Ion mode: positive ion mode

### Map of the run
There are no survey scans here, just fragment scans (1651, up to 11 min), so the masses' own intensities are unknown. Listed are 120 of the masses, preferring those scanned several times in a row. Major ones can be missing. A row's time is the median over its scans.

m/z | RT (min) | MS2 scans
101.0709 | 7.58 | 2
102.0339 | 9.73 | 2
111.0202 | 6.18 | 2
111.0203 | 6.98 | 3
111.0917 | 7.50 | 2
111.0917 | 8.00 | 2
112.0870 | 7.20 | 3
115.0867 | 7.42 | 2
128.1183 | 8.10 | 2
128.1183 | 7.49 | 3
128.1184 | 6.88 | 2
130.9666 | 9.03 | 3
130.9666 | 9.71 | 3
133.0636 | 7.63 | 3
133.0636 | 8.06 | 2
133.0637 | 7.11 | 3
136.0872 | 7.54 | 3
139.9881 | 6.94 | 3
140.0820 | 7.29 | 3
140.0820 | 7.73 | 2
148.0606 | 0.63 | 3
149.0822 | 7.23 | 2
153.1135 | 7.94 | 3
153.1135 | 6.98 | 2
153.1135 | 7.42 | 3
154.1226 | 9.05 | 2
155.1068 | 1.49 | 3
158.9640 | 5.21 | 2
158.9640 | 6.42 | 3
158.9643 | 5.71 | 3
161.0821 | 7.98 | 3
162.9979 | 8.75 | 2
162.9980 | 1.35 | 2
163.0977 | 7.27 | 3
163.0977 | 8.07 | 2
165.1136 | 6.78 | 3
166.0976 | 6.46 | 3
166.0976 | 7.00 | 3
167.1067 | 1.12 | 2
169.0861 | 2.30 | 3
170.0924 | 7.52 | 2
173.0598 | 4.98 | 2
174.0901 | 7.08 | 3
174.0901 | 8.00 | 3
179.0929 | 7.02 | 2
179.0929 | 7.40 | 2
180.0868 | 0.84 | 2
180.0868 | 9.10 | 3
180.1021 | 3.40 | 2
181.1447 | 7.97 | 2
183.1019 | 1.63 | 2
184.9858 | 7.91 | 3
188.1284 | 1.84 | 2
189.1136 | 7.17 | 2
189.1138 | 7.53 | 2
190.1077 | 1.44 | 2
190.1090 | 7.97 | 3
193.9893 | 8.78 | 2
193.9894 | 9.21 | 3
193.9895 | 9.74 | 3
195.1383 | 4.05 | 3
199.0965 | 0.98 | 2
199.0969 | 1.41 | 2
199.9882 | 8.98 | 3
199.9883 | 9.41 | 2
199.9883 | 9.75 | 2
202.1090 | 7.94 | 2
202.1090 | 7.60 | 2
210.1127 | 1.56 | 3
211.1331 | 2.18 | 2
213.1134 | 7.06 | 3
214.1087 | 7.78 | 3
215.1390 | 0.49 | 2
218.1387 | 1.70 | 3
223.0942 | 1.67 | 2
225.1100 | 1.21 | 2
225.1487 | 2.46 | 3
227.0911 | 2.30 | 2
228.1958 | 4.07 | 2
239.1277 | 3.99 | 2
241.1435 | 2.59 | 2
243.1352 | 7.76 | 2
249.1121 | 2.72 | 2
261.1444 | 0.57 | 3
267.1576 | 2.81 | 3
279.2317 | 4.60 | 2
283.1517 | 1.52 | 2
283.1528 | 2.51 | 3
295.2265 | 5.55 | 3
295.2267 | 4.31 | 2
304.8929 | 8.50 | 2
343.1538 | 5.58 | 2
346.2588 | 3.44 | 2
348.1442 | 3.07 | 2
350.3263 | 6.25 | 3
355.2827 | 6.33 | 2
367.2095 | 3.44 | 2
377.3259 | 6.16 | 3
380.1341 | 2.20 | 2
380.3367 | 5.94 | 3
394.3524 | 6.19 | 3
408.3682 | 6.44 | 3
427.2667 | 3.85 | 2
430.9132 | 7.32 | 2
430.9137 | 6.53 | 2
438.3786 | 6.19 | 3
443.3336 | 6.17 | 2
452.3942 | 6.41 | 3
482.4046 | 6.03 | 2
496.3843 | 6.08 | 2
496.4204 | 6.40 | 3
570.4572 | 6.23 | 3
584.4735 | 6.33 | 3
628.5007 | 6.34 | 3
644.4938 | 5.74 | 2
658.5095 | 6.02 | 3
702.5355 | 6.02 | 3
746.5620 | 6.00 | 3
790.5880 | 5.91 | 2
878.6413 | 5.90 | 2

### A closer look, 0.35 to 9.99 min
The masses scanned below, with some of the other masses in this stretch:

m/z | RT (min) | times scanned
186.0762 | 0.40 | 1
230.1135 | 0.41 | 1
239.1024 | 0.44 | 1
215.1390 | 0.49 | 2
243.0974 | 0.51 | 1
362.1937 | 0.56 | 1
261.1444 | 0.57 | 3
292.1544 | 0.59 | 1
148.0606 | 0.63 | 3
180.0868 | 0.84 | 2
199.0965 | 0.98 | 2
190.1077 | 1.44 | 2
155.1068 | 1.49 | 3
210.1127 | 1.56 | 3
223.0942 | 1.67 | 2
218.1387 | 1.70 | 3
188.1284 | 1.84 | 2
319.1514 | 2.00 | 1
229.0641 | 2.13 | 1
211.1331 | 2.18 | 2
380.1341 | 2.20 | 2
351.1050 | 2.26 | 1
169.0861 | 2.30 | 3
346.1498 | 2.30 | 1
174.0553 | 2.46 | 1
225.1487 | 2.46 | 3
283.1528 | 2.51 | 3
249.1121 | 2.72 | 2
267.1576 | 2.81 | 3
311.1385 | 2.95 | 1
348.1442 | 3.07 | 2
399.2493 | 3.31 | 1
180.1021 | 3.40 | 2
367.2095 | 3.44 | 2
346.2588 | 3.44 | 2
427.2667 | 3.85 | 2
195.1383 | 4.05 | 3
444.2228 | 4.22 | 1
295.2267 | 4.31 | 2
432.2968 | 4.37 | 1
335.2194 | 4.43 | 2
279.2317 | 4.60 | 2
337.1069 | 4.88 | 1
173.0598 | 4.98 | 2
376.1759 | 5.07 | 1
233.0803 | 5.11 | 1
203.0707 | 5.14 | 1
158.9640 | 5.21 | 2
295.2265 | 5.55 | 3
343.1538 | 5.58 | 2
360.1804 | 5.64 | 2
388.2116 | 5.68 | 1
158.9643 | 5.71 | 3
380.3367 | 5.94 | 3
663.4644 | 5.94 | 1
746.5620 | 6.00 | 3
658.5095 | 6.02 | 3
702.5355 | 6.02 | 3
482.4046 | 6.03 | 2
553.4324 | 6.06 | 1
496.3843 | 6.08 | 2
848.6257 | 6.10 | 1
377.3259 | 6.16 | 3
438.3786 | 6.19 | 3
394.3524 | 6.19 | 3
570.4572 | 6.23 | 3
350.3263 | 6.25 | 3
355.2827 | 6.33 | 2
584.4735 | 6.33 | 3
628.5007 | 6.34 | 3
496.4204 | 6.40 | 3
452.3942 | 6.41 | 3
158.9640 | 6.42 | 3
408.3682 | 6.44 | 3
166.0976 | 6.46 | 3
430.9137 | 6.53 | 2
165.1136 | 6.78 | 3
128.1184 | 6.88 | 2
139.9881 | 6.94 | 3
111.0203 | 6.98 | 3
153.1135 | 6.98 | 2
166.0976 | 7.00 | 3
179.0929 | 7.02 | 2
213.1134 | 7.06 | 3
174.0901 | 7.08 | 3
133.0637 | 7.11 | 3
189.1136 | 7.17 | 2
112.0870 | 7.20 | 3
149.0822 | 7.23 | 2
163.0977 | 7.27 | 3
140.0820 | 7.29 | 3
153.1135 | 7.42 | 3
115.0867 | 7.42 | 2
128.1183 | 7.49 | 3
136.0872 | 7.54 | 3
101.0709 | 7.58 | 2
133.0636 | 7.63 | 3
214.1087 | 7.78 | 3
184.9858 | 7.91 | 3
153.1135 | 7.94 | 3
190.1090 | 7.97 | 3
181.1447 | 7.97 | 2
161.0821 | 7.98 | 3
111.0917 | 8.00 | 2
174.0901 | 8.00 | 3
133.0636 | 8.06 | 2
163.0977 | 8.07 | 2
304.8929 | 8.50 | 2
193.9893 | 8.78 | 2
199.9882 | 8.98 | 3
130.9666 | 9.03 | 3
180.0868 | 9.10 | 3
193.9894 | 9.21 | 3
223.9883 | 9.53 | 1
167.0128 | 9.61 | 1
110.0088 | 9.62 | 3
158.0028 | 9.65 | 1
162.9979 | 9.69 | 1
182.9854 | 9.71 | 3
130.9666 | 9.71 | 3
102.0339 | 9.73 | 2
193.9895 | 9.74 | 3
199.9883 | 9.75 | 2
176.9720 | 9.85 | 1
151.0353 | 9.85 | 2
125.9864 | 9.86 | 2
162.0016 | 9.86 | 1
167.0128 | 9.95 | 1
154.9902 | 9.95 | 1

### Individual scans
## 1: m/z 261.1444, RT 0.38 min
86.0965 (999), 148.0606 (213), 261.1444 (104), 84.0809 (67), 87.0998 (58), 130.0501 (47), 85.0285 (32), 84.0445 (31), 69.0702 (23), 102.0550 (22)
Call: Neutral formula C11H20N2O5 ([M+H]+); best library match Leu-Glu, SMILES CC(C)CC(N)C(=O)NC(CCC(=O)O)C(=O)O. Stereochemistry is not determined.
Peak formulas, by exact mass: 69.0702 C5H9+ | 84.0445 C4H6NO+ | 84.0809 C5H10N+ | 85.0285 C4H5O2+ | 86.0965 C5H12N+ | 102.0550 C4H8NO2+ | 130.0501 C5H8NO3+ | 148.0606 C5H10NO4+ | 261.1444 precursor

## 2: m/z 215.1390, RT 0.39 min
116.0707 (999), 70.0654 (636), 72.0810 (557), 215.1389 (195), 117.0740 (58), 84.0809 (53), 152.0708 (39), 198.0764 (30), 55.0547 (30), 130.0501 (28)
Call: C10H18N2O3, seen as [M+H]+. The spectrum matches Valylproline, CC(C)C(N)C(=O)N1CCCC1C(=O)O (MSI level 2).
Peak formulas, by exact mass: 55.0547 C4H7+ | 70.0654 C4H8N+ pyrrolinium (proline/pyrrolidine immonium) | 72.0810 C4H10N+ valine immonium | 84.0809 C5H10N+ | 116.0707 C5H10NO2+ (C5H9NO lost) | 215.1389 precursor

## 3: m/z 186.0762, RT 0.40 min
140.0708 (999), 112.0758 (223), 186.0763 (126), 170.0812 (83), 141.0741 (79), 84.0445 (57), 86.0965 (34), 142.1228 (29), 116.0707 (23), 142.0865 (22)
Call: The ion is C8H12NO4+.
Peak formulas, by exact mass: 84.0445 C4H6NO+ | 112.0758 C6H10NO+ (C2H2O3 lost) | 140.0708 C7H10NO2+ (CH2O2 lost) | 186.0763 precursor

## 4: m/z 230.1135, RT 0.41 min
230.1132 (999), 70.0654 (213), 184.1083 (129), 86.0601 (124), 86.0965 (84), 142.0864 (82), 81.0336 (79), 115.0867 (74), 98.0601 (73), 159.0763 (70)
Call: C9H16N3O4+; most likely C9H15N3O4 as [M+H]+. No structure assigned.
Peak formulas, by exact mass: 70.0654 C4H8N+ | 81.0336 C5H5O+ | 86.0601 C4H8NO+ | 86.0965 C5H12N+ | 98.0601 C5H8NO+ | 115.0867 C5H11N2O+ | 142.0864 C7H12NO2+ (C2H4N2O2 lost) | 159.0763 C6H11N2O3+ (C3H5NO lost) | 184.1083 C8H14N3O2+ (CH2O2 lost) | 230.1132 precursor

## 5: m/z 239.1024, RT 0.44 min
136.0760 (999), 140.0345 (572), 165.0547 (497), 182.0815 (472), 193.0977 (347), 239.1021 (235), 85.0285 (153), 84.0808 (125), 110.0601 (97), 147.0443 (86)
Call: Formula C11H14N2O4, ion [M+H]+. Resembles Gly-Tyr (NCC(=O)NC(Cc1ccc(O)cc1)C(=O)O) but not peak for peak; possibly an isomer.
Peak formulas, by exact mass: 84.0808 C5H10N+ | 136.0760 C8H10NO+ | 140.0345 C6H6NO3+ (C5H9NO lost) | 147.0443 C9H7O2+ (C2H8N2O2 lost) | 165.0547 C9H9O3+ (C2H6N2O lost) | 182.0815 C9H12NO3+ (C2H3NO lost) | 193.0977 C10H13N2O2+ (CH2O2 lost) | 239.1021 precursor

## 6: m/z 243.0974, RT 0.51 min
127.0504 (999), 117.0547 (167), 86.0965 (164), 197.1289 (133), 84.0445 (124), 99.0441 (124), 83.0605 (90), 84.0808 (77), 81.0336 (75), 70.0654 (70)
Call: [M+H]+ of C10H14N2O5, probably Thymidine, Cc1cn(C2CC(O)C(CO)O2)c(=O)[nH]c1=O. Class: Pyrimidine nucleosides.
Candidates for C10H14N2O5 [M+H]+, with the chance of each: Thymidine, Cc1cn(C2CC(O)C(CO)O2)c(=O)[nH]c1=O (0.76) | CC=C1C(=O)NC(=O)N1C1CC(O)C(CO)O1 (0.04) | not listed (0.20)
Peak formulas, by exact mass: 70.0654 C4H8N+ | 81.0336 C5H5O+ | 83.0605 C4H7N2+ | 84.0445 C4H6NO+ | 84.0808 C5H10N+ | 86.0965 C5H12N+ | 99.0441 C5H7O2+ | 117.0547 C5H9O3+ | 127.0504 C5H7N2O2+

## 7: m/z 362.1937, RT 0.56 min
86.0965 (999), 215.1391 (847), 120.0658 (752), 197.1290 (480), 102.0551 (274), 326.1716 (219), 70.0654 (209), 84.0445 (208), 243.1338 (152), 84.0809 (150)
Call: C15H28N3O7+; most likely C15H27N3O7 as [M+H]+. No structure assigned.
Candidates for C15H27N3O7 [M+H]+, with the chance of each: Ile-Glu-Thr, CCC(C)C(N)C(=O)NC(CCC(=O)O)C(=O)NC(C(=O)O)C(C)O (0.25) | Leu-Glu-Thr, CC(C)CC(N)C(=O)NC(CCC(=O)O)C(=O)NC(C(=O)O)C(C)O (0.05) | not listed (0.70)
Peak formulas, by exact mass: 70.0654 C4H8N+ | 84.0445 C4H6NO+ | 84.0809 C5H10N+ | 86.0965 C5H12N+ | 102.0551 C4H8NO2+ | 120.0658 C4H10NO3+ | 197.1290 C10H17N2O2+ | 215.1391 C10H19N2O3+ | 243.1338 C11H19N2O4+ | 326.1716 C15H24N3O5+ (2 H2O lost)

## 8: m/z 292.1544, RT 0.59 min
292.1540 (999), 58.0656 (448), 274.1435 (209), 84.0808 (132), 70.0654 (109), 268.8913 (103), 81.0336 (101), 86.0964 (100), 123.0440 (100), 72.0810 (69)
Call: Tentative composition C16H22NO4+.
Peak formulas, by exact mass: 58.0656 C3H8N+ | 70.0654 C4H8N+ | 72.0810 C4H10N+ | 81.0336 C5H5O+ | 84.0808 C5H10N+ | 86.0964 C5H12N+ | 123.0440 C7H7O2+ | 274.1435 C16H20NO3+ (H2O lost) | 292.1540 precursor

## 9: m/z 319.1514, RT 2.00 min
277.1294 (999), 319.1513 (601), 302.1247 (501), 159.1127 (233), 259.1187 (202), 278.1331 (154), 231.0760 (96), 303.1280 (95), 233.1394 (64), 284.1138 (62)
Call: Tentative composition C14H19N6O3+.
Peak formulas, by exact mass: 159.1127 C7H15N2O2+ | 231.0760 C12H11N2O3+ (C2H8N4 lost) | 233.1394 C12H17N4O+ (C2H2N2O2 lost) | 259.1187 C13H15N4O2+ (CH4N2O lost) | 277.1294 C13H17N4O3+ (CH2N2 lost) | 284.1138 C14H14N5O2+ (H2O + NH3 lost) | 302.1247 C14H16N5O3+ (NH3 lost) | 319.1513 precursor

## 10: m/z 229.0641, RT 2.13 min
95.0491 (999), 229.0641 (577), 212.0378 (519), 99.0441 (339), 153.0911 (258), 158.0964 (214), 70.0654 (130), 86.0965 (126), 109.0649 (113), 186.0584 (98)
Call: Tentative composition C9H13N2O3S+.
Peak formulas, by exact mass: 70.0654 C4H8N+ | 95.0491 C6H7O+ | 99.0441 C5H7O2+ | 109.0649 C7H9O+ | 153.0911 C9H13O2+ (N2OS lost) | 186.0584 C8H12NO2S+ (HNCO lost) | 212.0378 C9H10NO3S+ (NH3 lost) | 229.0641 precursor

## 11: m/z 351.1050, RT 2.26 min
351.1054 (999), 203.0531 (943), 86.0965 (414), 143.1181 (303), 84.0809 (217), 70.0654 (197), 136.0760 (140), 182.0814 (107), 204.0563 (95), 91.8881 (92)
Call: Fragments with one fitting formula: 143.1181 C7H15N2O+, 136.0760 C8H10NO+, 86.0965 C5H12N+, 84.0809 C5H10N+, 70.0654 C4H8N+. No formula scored well. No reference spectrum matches.

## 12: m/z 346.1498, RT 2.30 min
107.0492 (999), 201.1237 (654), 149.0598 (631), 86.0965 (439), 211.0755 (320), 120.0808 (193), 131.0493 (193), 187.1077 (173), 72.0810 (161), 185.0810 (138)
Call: Fragments with one fitting formula: 120.0808 C8H10N+, 107.0492 C7H7O+, 86.0965 C5H12N+, 72.0810 C4H10N+. No formula scored well. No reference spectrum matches.

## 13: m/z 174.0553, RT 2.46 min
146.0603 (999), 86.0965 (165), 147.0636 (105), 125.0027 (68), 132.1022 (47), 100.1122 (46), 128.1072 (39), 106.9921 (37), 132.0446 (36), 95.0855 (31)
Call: C10H8NO2+; most likely C10H7NO2 as [M+H]+. No structure assigned.
Candidates for C10H7NO2 [M+H]+, with the chance of each: 2-quinolinecarboxylic acid, O=C(O)c1ccc2ccccc2n1 (0.42) | not listed (0.58)
Peak formulas, by exact mass: 146.0603 C9H8NO+ (CO lost)

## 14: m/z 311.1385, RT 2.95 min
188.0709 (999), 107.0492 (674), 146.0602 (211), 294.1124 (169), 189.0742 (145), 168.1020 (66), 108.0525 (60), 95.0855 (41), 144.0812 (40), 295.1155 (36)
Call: C18H18N2O3, [M+H]+: O=C(O)C(Cc1c[nH]c2ccccc12)NCc1ccccc1O or an isomer (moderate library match).
Peak formulas, by exact mass: 107.0492 C7H7O+ | 144.0812 C10H10N+ | 146.0602 C9H8NO+ | 188.0709 C11H10NO2+ | 294.1124 C18H16NO3+ (NH3 lost)

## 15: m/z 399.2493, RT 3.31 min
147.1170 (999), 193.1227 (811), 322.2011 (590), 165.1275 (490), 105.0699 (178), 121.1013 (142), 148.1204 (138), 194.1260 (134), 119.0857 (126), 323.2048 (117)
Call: Candidate ion formulas, none certain: C20H35N2O6+ 0.66. Top candidate: [M+H]+ of C20H34N2O6. Assuming C20H35N2O6+: assigned ions: 322.2011 C18H28NO4+, 193.1227 C12H17O2+, 165.1275 C11H17O+, 147.1170 C11H15+, 121.1013 C9H13+, 119.0857 C9H11+, 105.0699 C8H9+. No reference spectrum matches.

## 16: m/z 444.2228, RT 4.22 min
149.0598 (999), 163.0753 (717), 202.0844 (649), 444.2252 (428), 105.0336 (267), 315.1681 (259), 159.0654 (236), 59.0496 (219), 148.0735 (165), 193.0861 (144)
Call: The ion is C21H34NO9+.
Peak formulas, by exact mass: 59.0496 C3H7O+ | 105.0336 C7H5O+ | 149.0598 C9H9O2+ | 159.0654 C7H11O4+ | 163.0753 C10H11O2+ | 193.0861 C11H13O3+ | 315.1681 C15H25NO6+• | 444.2252 precursor

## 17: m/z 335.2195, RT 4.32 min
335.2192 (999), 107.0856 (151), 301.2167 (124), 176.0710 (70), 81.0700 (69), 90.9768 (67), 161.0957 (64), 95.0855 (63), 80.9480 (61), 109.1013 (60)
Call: The ion is C18H32NaO4+. This ion alone may not settle the call.
Peak formulas, by exact mass: 81.0700 C6H9+ | 95.0855 C7H11+ | 107.0856 C8H11+ | 109.1013 C8H13+ | 161.0957 C11H13O+ | 335.2192 precursor

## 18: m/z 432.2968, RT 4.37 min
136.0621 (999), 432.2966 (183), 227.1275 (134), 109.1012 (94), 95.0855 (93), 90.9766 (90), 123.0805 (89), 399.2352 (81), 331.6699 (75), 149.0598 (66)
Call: Fragments with one fitting formula: 136.0621 C5H6N5+, 123.0805 C8H11O+, 109.1012 C8H13+, 95.0855 C7H11+. No formula scored well. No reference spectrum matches.

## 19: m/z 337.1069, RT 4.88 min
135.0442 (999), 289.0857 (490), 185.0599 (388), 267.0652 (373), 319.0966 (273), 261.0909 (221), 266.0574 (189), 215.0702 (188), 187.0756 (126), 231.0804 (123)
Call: [M+H-H2O]+, C20H18O6, c1cc2c(cc1C1OCC3C(c4ccc5c(c4)OCO5)OCC13)OCO2, Sesamin [level 2].
Peak formulas, by exact mass: 135.0442 C8H7O2+ | 185.0599 C12H9O2+ | 187.0756 C12H11O2+ | 215.0702 C13H11O3+ | 231.0804 C17H11O+ | 261.0909 C18H13O2+ (C2H4O3 lost) | 266.0574 C16H10O4+• | 267.0652 C16H11O4+ (C4H6O lost) | 289.0857 C19H13O3+ (CH4O2 lost) | 319.0966 C20H15O4+ (H2O lost)

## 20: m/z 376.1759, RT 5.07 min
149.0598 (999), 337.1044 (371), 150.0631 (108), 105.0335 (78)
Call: Triethylene glycol dibenzoate, O=C(OCCOCCOCCOC(=O)c1ccccc1)c1ccccc1; C20H22O6, [M+NH4]+. No standard was run.
Candidates for C20H22O6 [M+NH4]+, with the chance of each: Triethylene glycol dibenzoate, O=C(OCCOCCOCCOC(=O)c1ccccc1)c1ccccc1 (0.90) | not listed (0.10)
Peak formulas, by exact mass: 105.0335 C7H5O+ benzoyl | 149.0598 C9H9O2+

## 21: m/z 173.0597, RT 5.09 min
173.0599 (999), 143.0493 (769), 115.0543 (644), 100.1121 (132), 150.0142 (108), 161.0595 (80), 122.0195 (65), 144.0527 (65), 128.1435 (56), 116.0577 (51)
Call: The ion is C11H9O2+. Possibly formed in the source.
Peak formulas, by exact mass: 115.0543 C9H7+ (C2H2O2 lost) | 143.0493 C10H7O+ (CH2O lost) | 173.0599 precursor

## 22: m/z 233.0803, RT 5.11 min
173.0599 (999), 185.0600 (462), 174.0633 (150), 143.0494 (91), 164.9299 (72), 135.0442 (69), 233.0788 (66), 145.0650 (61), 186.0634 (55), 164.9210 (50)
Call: The ion is C13H13O4+.
Candidates, with the chance of each: O=C1CC2Cc3cc4c(cc3CC2O1)OCO4 as [M+H]+ (0.10) | O=C1CCC(C=Cc2ccc3c(c2)OCO3)O1 as [M+H]+ (in silico) (0.09) | Samin, OC1OCC2C(c3ccc4c(c3)OCO4)OCC12 as [M+H-H2O]+ (0.05) | 5-(1,3-benzodioxol-5-yl)-3-methylpenta-2,4-dienoic acid, CC(C=Cc1ccc2c(c1)OCO2)=CC(=O)O as [M+H]+ (0.04) | not listed (0.72)
Peak formulas, by exact mass: 135.0442 C8H7O2+ (C5H6O2 lost) | 143.0494 C10H7O+ (C3H6O3 lost) | 145.0650 C10H9O+ (C3H4O3 lost) | 173.0599 C11H9O2+ (C2H4O2 lost) | 185.0600 C12H9O2+ (CH4O2 lost) | 233.0788 precursor

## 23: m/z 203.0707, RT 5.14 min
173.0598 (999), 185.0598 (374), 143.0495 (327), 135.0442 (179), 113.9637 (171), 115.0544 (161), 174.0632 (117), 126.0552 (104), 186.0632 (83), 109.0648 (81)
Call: The ion is C12H11O3+.
Candidates, with the chance of each: 5-(1,3-benzodioxol-5-yl)penta-2,4-dienal, O=CC=CC=Cc1ccc2c(c1)OCO2 as [M+H]+ (0.25) | OCC1C=COC1c1ccc2c(c1)OCO2 as [M+H-H2O]+ (0.03) | not listed (0.72)
Peak formulas, by exact mass: 115.0544 C9H7+ (C3H4O3 lost) | 135.0442 C8H7O2+ (C4H4O lost) | 143.0495 C10H7O+ (C2H4O2 lost) | 173.0598 C11H9O2+ (CH2O lost) | 185.0598 C12H9O2+ (H2O lost)

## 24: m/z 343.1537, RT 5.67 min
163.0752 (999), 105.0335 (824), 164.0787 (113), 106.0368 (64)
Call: Tentatively Di(propylene glycol) dibenzoate, CC(COCC(C)OC(=O)c1ccccc1)OC(=O)c1ccccc1 (C20H22O5, [M+H]+).
Candidates for C20H22O5 [M+H]+, with the chance of each: Di(propylene glycol) dibenzoate, CC(COCC(C)OC(=O)c1ccccc1)OC(=O)c1ccccc1 (0.61) | 2-(2-benzoyloxypropoxy)propyl benzoate, CC(COC(=O)c1ccccc1)OCC(C)OC(=O)c1ccccc1 (0.11) | 3-(3-benzoyloxypropoxy)propyl benzoate, O=C(OCCCOCCCOC(=O)c1ccccc1)c1ccccc1 (0.10) | 2-(1-benzoyloxypropan-2-yloxy)propyl benzoate, CC(COC(=O)c1ccccc1)OC(C)COC(=O)c1ccccc1 (0.09) | not listed (0.09)
Peak formulas, by exact mass: 105.0335 C7H5O+ | 163.0752 C10H11O2+

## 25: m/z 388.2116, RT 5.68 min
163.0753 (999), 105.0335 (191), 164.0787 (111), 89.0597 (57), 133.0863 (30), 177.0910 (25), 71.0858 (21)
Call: The ion is C22H30NO5+.
Peak formulas, by exact mass: 105.0335 C7H5O+ | 163.0753 C10H11O2+

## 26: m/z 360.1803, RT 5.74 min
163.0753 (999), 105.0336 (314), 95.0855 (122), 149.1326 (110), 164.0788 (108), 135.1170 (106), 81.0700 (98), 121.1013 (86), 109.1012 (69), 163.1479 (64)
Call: Comes out with scan 24, and the two masses fit one molecule, C20H22O5, as [M+H]+ there and [M+NH4]+ here. That would make the ion C20H26NO5+.
Peak formulas, by exact mass: 81.0700 C6H9+ | 95.0855 C7H11+ | 105.0336 C7H5O+ | 109.1012 C8H13+ | 121.1013 C9H13+ | 135.1170 C10H15+ | 149.1326 C11H17+ | 163.0753 C10H11O2+ | 163.1479 C12H19+

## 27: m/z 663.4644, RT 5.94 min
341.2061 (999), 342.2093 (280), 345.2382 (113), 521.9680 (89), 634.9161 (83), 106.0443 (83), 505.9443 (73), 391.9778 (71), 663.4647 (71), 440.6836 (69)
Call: The ion is C33H68NaO11+. This ion alone may not settle the call.

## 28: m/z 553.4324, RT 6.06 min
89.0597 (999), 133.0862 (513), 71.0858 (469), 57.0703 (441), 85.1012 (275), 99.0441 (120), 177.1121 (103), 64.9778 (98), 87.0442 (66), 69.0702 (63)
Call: The ion is C29H61O9+.
Peak formulas, by exact mass: 57.0703 C4H9+ | 69.0702 C5H9+ | 71.0858 C5H11+ | 85.1012 C6H13+ | 87.0442 C4H7O2+ | 89.0597 C4H9O2+ | 99.0441 C5H7O2+ | 133.0862 C6H13O3+ | 177.1121 C8H17O4+

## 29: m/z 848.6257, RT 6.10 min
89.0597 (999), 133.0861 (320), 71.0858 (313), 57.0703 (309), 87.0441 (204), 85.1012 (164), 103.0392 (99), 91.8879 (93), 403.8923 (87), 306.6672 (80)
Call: C42H90NO15+; most likely C42H86O15 as [M+NH4]+. No structure assigned.
Peak formulas, by exact mass: 57.0703 C4H9+ | 71.0858 C5H11+ | 85.1012 C6H13+ | 87.0441 C4H7O2+ | 89.0597 C4H9O2+ | 103.0392 C4H7O3+ | 133.0861 C6H13O3+

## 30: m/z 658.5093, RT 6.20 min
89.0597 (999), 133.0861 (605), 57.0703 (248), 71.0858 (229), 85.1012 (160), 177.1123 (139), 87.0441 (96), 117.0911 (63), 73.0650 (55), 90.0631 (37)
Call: Tentatively C13-Alcohol-10-ethoxylate, CCCCCCCCCCCCCOCCOCCOCCOCCOCCOCCOCCOCCOCCOCCO or a related isomer (C33H68O11, [M+NH4]+).
Candidates for C33H68O11 [M+NH4]+, with the chance of each: C13-Alcohol-10-ethoxylate, CCCCCCCCCCCCCOCCOCCOCCOCCOCCOCCOCCOCCOCCOCCO (0.38) | CC(C)CCCCCCCCCCOCCOCCOCCOCCOCCOCCOCCOCCOCCOCCO (0.04) | not listed (0.58)
Peak formulas, by exact mass: 57.0703 C4H9+ | 71.0858 C5H11+ | 73.0650 C4H9O+ | 85.1012 C6H13+ | 87.0441 C4H7O2+ | 89.0597 C4H9O2+ | 117.0911 C6H13O2+ | 133.0861 C6H13O3+ | 177.1123 C8H17O4+

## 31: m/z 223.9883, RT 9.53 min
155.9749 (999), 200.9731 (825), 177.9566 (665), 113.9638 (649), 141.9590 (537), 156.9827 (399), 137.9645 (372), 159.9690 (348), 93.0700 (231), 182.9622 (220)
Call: Likely inorganic or metal-containing ion.

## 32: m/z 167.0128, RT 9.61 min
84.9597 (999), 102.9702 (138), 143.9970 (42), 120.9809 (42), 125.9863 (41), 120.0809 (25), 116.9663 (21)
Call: Likely inorganic or metal-containing ion.

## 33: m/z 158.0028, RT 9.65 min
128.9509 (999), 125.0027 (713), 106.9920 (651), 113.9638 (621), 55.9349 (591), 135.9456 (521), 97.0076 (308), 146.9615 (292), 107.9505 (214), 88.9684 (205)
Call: Likely inorganic or metal-containing ion.

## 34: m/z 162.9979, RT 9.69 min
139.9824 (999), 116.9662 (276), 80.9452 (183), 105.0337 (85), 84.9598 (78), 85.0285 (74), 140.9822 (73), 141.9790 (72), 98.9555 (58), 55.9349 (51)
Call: Likely inorganic or metal-containing ion.

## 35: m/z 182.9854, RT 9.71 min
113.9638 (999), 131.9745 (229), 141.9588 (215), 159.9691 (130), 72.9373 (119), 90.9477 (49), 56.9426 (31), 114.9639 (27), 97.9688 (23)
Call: Likely inorganic or metal-containing ion.

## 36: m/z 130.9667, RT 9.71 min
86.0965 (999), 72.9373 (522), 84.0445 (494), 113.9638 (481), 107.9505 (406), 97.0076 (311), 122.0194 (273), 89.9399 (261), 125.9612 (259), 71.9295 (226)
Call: Probably not a sample metabolite as such: iron adduct ion, FeC2H5NO2+.

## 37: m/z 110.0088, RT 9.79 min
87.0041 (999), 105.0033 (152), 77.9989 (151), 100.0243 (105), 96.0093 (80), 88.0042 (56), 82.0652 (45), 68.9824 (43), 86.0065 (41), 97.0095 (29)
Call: Probably not a sample metabolite as such: magnesium adduct ion, MgC3H4NO2+.

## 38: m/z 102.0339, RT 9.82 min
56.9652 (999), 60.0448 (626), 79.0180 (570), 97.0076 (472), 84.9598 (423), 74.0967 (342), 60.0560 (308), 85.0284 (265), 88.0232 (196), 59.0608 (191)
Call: No formula scored well. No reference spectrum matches.

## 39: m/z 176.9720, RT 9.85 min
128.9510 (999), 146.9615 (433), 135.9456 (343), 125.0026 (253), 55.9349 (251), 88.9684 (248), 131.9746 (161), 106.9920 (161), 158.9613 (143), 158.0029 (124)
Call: Likely inorganic or metal-containing ion.

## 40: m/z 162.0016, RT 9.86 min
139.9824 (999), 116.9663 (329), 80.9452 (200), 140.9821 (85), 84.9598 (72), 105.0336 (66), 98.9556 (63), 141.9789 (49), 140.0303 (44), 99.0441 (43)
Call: Likely inorganic or metal-containing ion. A better scan would help confirm this.

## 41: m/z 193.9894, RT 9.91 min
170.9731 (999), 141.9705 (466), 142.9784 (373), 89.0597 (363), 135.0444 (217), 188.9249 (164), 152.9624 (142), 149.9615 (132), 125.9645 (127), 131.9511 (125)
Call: Likely inorganic or metal-containing ion.

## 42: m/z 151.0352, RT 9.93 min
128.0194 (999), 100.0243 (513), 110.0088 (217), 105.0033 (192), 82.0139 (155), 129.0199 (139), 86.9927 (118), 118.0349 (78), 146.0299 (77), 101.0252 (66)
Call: Probably not a sample metabolite as such: magnesium adduct ion, MgC5H7N2O2+.

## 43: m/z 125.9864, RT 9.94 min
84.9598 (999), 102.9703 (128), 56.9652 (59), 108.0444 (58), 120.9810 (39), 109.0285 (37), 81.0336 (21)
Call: Probably not a sample metabolite as such: calcium adduct ion, CaC3H4NO2+.

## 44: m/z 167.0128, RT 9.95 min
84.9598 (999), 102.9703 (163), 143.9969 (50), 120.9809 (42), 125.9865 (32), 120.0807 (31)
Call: Likely inorganic or metal-containing ion.

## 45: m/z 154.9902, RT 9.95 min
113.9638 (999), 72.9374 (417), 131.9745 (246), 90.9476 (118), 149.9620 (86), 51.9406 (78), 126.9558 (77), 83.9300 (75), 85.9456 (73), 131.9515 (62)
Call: Likely inorganic or metal-containing ion.

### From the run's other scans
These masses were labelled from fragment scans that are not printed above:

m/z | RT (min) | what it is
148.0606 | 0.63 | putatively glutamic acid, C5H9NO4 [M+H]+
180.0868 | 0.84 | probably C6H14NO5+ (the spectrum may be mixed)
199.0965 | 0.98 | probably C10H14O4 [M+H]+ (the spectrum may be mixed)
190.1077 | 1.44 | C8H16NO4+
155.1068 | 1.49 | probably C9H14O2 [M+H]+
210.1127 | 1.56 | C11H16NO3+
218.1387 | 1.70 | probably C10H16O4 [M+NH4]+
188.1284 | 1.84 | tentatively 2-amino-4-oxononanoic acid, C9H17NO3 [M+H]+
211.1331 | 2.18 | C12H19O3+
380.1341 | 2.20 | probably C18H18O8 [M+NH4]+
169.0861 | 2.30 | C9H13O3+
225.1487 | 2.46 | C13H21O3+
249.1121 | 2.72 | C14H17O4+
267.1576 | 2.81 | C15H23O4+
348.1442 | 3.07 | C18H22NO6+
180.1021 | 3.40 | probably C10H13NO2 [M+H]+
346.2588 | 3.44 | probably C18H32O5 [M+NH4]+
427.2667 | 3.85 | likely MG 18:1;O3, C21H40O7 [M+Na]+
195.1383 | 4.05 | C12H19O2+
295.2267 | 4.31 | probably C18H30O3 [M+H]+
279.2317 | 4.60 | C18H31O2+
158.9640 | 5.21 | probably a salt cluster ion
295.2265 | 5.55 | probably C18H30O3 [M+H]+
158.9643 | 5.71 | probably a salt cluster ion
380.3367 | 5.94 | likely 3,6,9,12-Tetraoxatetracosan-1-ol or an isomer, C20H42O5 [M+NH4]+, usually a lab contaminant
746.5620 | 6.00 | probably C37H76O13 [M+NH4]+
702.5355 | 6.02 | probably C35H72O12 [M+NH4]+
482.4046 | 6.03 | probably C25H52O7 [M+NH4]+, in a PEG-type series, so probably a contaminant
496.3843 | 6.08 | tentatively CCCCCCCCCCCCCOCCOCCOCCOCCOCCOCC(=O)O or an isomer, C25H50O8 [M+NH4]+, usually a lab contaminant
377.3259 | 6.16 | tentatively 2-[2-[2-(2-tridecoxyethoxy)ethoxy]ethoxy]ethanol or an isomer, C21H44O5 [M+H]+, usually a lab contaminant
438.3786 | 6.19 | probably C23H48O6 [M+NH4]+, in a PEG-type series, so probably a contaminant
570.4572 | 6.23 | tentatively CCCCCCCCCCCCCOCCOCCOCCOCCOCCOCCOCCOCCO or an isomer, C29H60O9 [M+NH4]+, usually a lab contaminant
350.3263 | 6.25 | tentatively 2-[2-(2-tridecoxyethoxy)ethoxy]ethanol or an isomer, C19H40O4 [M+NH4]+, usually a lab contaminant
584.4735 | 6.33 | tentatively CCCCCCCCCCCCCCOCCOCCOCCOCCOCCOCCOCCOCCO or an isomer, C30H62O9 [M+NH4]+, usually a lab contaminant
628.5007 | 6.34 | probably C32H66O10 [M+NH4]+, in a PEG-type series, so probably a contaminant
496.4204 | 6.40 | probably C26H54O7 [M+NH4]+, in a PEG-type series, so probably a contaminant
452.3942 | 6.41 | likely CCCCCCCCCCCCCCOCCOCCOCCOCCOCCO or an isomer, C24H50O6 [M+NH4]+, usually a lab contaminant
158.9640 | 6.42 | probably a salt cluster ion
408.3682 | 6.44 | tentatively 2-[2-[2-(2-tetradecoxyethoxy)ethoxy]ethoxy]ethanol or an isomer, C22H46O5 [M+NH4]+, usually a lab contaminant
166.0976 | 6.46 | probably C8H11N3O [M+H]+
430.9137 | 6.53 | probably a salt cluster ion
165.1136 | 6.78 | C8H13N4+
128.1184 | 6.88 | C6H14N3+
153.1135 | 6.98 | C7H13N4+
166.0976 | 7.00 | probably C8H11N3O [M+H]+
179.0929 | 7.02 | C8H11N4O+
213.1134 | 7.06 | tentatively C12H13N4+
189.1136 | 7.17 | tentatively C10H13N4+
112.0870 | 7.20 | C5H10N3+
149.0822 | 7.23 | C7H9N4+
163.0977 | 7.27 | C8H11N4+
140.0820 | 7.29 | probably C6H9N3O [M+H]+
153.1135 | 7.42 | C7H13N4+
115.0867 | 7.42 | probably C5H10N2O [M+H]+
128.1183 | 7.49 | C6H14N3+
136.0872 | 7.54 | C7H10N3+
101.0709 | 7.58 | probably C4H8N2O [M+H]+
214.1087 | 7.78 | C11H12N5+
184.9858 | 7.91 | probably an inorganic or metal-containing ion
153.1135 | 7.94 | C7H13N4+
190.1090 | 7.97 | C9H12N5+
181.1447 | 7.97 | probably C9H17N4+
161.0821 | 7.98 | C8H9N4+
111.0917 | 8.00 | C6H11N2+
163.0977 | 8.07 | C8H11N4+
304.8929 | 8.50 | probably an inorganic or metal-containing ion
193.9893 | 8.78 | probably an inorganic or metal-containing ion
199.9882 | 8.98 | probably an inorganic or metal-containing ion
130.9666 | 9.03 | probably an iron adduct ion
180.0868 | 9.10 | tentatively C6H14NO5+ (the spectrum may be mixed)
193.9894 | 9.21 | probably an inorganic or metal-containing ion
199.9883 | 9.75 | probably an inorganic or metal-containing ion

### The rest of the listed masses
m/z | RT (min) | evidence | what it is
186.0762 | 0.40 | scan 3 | C8H12NO4+
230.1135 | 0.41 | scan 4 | probably C9H15N3O4 [M+H]+
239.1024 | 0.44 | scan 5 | tentatively Gly-Tyr or an isomer, C11H14N2O4 [M+H]+
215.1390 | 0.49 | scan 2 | putatively Valylproline, C10H18N2O3 [M+H]+
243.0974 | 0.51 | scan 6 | likely Thymidine, C10H14N2O5 [M+H]+
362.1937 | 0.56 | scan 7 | probably C15H27N3O7 [M+H]+
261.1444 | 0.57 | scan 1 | putatively Leu-Glu or an isomer, C11H20N2O5 [M+H]+
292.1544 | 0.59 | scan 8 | tentatively C16H22NO4+
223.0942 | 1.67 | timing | probably [M+Na]+ of the molecule that gives 218.1387 (C10H16O4)
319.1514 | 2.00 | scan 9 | tentatively C14H19N6O3+
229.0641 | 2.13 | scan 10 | tentatively C9H13N2O3S+
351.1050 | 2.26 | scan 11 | unknown
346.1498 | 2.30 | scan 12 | unknown
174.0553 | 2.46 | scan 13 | probably C10H7NO2 [M+H]+
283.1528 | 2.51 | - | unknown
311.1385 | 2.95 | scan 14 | tentatively O=C(O)C(Cc1c[nH]c2ccccc12)NCc1ccccc1O or an isomer, C18H18N2O3 [M+H]+
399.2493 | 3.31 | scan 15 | unknown
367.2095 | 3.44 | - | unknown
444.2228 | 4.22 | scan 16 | C21H34NO9+
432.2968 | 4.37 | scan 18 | unknown
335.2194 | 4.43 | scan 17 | probably C18H32NaO4+
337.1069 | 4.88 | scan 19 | putatively Sesamin, C20H18O6 [M+H-H2O]+
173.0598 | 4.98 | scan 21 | probably C11H9O2+
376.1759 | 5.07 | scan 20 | Triethylene glycol dibenzoate, C20H22O6 [M+NH4]+, usually a lab contaminant
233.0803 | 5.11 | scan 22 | C13H13O4+
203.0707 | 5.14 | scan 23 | C12H11O3+
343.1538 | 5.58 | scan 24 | tentatively Di(propylene glycol) dibenzoate, C20H22O5 [M+H]+, usually a lab contaminant
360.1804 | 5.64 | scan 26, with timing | probably [M+NH4]+ of the molecule that gives 343.1538 (tentatively Di(propylene glycol) dibenzoate), usually a lab contaminant
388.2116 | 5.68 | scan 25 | C22H30NO5+
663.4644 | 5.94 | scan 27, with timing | probably [M+Na]+ of the molecule that gives 658.5095 (tentatively C13-Alcohol-10-ethoxylate or an isomer), usually a lab contaminant
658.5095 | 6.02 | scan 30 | tentatively C13-Alcohol-10-ethoxylate or an isomer, C33H68O11 [M+NH4]+, usually a lab contaminant
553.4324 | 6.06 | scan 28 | C29H61O9+
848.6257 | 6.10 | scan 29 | probably C42H86O15 [M+NH4]+
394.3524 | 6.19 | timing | probably [M+NH4]+ of the molecule that gives 377.3259 (C21H44O5), usually a lab contaminant
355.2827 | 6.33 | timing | probably [M+Na]+ of the molecule that gives 350.3263 (tentatively 2-[2-(2-tridecoxyethoxy)ethoxy]ethanol or an isomer), usually a lab contaminant
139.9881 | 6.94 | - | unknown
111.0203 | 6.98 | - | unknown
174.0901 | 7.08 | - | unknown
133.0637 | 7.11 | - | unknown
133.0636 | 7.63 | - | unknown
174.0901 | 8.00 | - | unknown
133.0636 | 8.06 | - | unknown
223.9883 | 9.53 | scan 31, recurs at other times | probably an inorganic or metal-containing ion (perhaps background, or a peak's tail)
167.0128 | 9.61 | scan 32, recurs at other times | probably an inorganic or metal-containing ion (perhaps background, or a peak's tail)
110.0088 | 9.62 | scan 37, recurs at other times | probably a magnesium adduct ion (perhaps background, or a peak's tail)
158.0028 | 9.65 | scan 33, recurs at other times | probably an inorganic or metal-containing ion (perhaps background, or a peak's tail)
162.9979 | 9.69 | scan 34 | probably an inorganic or metal-containing ion
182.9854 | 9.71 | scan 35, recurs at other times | probably an inorganic or metal-containing ion (perhaps background, or a peak's tail)
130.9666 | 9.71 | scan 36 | probably an iron adduct ion
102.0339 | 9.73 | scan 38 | unknown
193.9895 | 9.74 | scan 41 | probably an inorganic or metal-containing ion
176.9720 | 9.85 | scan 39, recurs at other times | probably an inorganic or metal-containing ion (perhaps background, or a peak's tail)
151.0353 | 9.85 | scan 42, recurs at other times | probably a magnesium adduct ion (perhaps background, or a peak's tail)
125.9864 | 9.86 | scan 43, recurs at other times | probably a calcium adduct ion (perhaps background, or a peak's tail)
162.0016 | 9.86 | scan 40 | probably an inorganic or metal-containing ion
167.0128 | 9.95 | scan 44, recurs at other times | probably an inorganic or metal-containing ion (perhaps background, or a peak's tail)
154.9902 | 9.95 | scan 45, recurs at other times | probably an inorganic or metal-containing ion (perhaps background, or a peak's tail)

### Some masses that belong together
- At 1.70 min, 2 masses probably come from one molecule, C10H16O4: 218.1387 [M+NH4]+ and 223.0942 [M+Na]+.
- At 5.58 min, 2 masses probably come from one molecule, tentatively Di(propylene glycol) dibenzoate (C20H22O5), usually a lab contaminant: 343.1538 [M+H]+ and 360.1804 [M+NH4]+.
- At 6.02 min, 2 masses probably come from one molecule, tentatively C13-Alcohol-10-ethoxylate or an isomer (C33H68O11), usually a lab contaminant: 658.5095 [M+NH4]+ and 663.4644 [M+Na]+.
- At 6.16 min, 2 masses probably come from one molecule, tentatively 2-[2-[2-(2-tridecoxyethoxy)ethoxy]ethoxy]ethanol or an isomer (C21H44O5), usually a lab contaminant: 377.3259 [M+H]+ and 394.3524 [M+NH4]+.
- At 6.25 min, 2 masses probably come from one molecule, tentatively 2-[2-(2-tridecoxyethoxy)ethoxy]ethanol or an isomer (C19H40O4), usually a lab contaminant: 350.3263 [M+NH4]+ and 355.2827 [M+Na]+.